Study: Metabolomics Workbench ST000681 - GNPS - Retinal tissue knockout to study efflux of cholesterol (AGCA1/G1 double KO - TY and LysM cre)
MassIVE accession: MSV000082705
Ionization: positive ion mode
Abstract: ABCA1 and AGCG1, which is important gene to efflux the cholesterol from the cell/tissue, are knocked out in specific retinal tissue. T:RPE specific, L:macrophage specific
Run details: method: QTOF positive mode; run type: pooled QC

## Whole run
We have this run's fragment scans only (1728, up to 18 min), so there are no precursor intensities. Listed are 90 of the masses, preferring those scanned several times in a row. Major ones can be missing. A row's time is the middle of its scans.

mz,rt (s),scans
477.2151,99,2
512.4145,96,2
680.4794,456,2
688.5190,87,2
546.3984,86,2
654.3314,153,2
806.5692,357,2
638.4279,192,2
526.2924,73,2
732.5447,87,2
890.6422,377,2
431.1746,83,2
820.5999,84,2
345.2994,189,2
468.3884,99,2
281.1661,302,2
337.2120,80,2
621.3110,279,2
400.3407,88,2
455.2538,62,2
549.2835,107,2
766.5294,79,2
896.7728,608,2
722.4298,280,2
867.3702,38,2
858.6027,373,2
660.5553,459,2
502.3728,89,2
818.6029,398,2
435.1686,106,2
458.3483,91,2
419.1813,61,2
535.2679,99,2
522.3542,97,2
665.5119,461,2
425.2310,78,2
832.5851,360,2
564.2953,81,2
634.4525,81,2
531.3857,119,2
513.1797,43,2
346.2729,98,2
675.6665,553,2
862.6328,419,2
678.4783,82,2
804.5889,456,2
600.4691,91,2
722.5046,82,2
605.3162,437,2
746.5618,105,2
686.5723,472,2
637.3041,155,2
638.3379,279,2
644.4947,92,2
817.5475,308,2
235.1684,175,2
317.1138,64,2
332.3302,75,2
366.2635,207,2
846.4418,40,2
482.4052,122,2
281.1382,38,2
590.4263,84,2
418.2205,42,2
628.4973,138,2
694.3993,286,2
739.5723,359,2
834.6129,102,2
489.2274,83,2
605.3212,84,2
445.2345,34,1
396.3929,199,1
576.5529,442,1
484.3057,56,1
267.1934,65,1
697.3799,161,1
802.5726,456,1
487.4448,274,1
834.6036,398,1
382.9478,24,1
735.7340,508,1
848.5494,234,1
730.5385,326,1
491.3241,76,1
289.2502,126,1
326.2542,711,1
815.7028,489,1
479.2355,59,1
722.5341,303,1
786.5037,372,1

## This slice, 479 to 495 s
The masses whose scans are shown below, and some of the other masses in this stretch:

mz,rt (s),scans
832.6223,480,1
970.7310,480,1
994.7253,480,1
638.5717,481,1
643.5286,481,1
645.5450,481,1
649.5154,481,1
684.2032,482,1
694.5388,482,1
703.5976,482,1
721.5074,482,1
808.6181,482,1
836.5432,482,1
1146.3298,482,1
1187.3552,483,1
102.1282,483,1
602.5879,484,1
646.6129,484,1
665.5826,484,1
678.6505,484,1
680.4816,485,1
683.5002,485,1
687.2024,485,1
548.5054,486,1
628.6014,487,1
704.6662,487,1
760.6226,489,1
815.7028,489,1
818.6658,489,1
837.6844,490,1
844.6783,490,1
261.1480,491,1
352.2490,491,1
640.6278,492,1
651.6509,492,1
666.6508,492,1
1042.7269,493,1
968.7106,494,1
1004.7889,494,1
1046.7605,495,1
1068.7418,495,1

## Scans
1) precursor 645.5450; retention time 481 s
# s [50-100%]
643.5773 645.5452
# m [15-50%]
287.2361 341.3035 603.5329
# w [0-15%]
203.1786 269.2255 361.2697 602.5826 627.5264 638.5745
Tentative composition C41H73O5+.

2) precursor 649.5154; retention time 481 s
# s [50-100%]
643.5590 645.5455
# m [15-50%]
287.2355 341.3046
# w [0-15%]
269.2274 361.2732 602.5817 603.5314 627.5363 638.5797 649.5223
Tentative composition C41H70NaO4+. This ion alone may not settle the call. Some main peaks are unassigned, so the spectrum may be mixed.

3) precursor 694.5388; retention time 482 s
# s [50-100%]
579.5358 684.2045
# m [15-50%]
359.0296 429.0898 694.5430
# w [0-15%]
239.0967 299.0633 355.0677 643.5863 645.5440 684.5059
Ion formula C37H77NO8P+; adduct and structure open. Some main peaks are unassigned, so the spectrum may be mixed.

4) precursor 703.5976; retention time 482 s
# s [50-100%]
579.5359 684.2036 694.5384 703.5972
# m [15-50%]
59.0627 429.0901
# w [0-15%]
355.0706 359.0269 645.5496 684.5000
Ion formula C43H79N2O5+; adduct and structure open. This ion alone may not settle the call. Some main peaks are unassigned, so the spectrum may be mixed.

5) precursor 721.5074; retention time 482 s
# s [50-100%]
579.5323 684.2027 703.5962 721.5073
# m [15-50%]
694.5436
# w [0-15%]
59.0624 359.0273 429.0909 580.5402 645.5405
Tentative composition C44H70N2O4P+. This ion alone may not settle the call. Some main peaks are unassigned, so the spectrum may be mixed.

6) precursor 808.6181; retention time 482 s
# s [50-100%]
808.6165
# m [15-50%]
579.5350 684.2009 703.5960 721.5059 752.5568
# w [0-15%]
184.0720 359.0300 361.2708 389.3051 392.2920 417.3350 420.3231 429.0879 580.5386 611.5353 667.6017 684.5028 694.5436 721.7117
Tentative composition C47H87NO7P+.
Fragment ions:
184.0720: C5H15NO4P+
361.2708: C23H37O3+
389.3051: C25H41O3+
417.3350: C27H45O3+
579.5350: C37H71O4+
611.5353: C41H71O3+
667.6017: C45H79O3+
703.5960: C41H84O6P+
752.5568: C43H79NO7P+
808.6165: C47H87NO7P+ (precursor)

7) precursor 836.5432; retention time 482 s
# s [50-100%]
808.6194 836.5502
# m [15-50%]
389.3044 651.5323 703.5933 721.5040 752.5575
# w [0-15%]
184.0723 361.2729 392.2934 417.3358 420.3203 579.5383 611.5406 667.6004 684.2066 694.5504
PS 40:6, C46H78NO10P, [M+H]+; phosphatidylserine by its class-specific fragments.
Fragment ions:
361.2729: C23H37O3+
389.3044: C25H41O3+
417.3358: C27H45O3+
420.3203: C22H47NO4P+
579.5383: C40H69NO+•
611.5406: C41H71O3+
667.6004: C45H79O3+
752.5575: C43H79NO7P+
836.5502: C46H79NO10P+ (precursor)

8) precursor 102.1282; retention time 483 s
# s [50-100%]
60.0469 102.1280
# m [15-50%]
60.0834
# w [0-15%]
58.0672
Tentative composition C6H16N+.

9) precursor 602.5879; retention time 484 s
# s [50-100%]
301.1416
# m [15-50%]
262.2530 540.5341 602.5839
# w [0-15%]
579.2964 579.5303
Tentative composition C40H76NO2+. This scan alone may not settle the call. Some main peaks are unassigned, so the spectrum may be mixed.

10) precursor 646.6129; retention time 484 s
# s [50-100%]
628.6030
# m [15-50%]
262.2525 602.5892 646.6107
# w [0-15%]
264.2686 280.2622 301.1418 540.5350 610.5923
Ion formula C42H80NO3+; adduct and structure open. Class: Sphingolipids.
Fragment ions:
262.2525: C18H32N+
264.2686: C18H34N+
280.2622: C18H34NO+
540.5350: C34H70NO3+
602.5892: C40H76NO2+
610.5923: C42H76NO+
628.6030: C42H78NO2+
646.6107: C42H80NO3+ (precursor)

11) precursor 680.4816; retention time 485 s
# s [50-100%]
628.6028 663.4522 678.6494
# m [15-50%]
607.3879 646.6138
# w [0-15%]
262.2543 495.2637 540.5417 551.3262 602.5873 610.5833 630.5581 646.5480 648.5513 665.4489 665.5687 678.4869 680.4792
Tentative composition C42H67NO4P+. This scan alone may not settle the call. Some main peaks are unassigned, so the spectrum may be mixed.

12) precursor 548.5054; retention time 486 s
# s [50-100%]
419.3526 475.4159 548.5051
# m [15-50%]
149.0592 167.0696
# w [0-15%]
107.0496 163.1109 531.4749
Likely Irganox 1076, CCCCCCCCCCCCCCCCCCOC(=O)CCc1cc(C(C)(C)C)c(O)c(C(C)(C)C)c1 or a close isomer (C35H62O3, [M+NH4]+). Class: Fatty Acyls.
Fragment ions:
107.0496: C7H7O+
149.0592: C9H9O2+
163.1109: C11H15O+
167.0696: C9H11O3+
419.3526: C27H47O3+
475.4159: C31H55O3+
531.4749: C35H63O3+
548.5051: C35H66NO3+ (precursor)

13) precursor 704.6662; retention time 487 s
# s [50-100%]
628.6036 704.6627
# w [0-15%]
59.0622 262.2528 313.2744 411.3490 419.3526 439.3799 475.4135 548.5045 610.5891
Formula candidates: C44H86N3O3+, score 0.09.

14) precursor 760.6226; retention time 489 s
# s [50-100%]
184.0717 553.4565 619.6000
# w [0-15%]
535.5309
Ion formula C43H87NO7P+; adduct and structure open. Class: Glycerophospholipids.
Fragment ions:
553.4565: C30H66O6P+
619.6000: C41H79O3+

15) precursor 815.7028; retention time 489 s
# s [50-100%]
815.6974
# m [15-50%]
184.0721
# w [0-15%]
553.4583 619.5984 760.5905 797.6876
sphingomyelin; SM 42:1;O2; C47H95N2O6P; [M+H]+.
Fragment ions:
184.0721: C5H15NO4P+
619.5984: C41H79O3+
797.6876: C47H94N2O5P+
815.6974: C47H96N2O6P+ (precursor)

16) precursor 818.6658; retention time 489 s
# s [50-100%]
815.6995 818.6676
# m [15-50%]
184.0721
Tentative composition C46H93NO8P+. Some main peaks are unassigned, so the spectrum may be mixed.

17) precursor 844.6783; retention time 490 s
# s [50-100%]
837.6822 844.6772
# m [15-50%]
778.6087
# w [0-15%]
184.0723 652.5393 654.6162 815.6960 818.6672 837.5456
Tentative composition C48H95NO8P+. This scan alone may not settle the call.

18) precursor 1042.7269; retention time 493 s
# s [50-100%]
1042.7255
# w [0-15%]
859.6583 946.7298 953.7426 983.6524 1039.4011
Tentative composition C62H102NNaO8P+. Class: Glycerophospholipids. This scan alone may not settle the call.
Fragment ions:
983.6524: C59H93NaO8P+
1042.7255: C62H102NNaO8P+ (precursor)

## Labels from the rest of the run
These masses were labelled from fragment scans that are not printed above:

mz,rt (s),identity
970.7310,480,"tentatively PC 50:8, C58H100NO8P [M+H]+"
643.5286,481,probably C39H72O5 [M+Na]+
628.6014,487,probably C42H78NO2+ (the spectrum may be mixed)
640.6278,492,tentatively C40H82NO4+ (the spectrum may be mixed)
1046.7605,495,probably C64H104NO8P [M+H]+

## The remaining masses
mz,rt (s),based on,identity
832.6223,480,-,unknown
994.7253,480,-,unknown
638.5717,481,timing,probably [M+NH4]+ of the molecule that gives 643.5286 (C39H72O5)
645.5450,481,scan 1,tentatively C41H73O5+
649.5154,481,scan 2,tentatively C41H70NaO4+ (the spectrum may be mixed)
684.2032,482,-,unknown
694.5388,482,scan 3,probably C37H77NO8P+ (the spectrum may be mixed)
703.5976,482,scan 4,probably C43H79N2O5+ (the spectrum may be mixed)
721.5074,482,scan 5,tentatively C44H70N2O4P+ (the spectrum may be mixed)
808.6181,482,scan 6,tentatively C47H87NO7P+
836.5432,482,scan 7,"PS 40:6, C46H78NO10P [M+H]+"
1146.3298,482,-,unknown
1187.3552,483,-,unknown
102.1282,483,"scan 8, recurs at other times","tentatively C6H16N+ (perhaps background, or a peak's tail)"
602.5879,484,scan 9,tentatively C40H76NO2+ (the spectrum may be mixed)
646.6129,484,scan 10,C42H80NO3+
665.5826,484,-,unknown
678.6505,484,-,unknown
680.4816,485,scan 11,tentatively C42H67NO4P+ (the spectrum may be mixed)
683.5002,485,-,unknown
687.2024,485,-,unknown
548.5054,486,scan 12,"likely Irganox 1076 or an isomer, C35H62O3 [M+NH4]+, usually a lab contaminant"
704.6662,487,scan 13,unknown
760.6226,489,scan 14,C43H87NO7P+
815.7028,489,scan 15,"SM 42:1;O2, C47H95N2O6P [M+H]+"
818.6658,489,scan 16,tentatively C46H93NO8P+ (the spectrum may be mixed)
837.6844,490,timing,probably [M+Na]+ of the molecule that gives 815.7028 (SM 42:1;O2)
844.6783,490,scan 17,tentatively C48H95NO8P+
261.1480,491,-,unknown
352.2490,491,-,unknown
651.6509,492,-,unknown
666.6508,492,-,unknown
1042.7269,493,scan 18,tentatively C62H102NNaO8P+
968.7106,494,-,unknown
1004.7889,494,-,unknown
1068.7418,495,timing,probably [M+Na]+ of the molecule that gives 1046.7605 (C64H104NO8P)

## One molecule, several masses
- At 481 s, 2 masses probably come from one molecule, C39H72O5: 643.5286 [M+Na]+ and 638.5717 [M+NH4]+.
- At 489 s, 2 masses probably come from one molecule, SM 42:1;O2 (C47H95N2O6P): 815.7028 [M+H]+ and 837.6844 [M+Na]+.
- At 495 s, 2 masses probably come from one molecule, C64H104NO8P: 1046.7605 [M+H]+ and 1068.7418 [M+Na]+.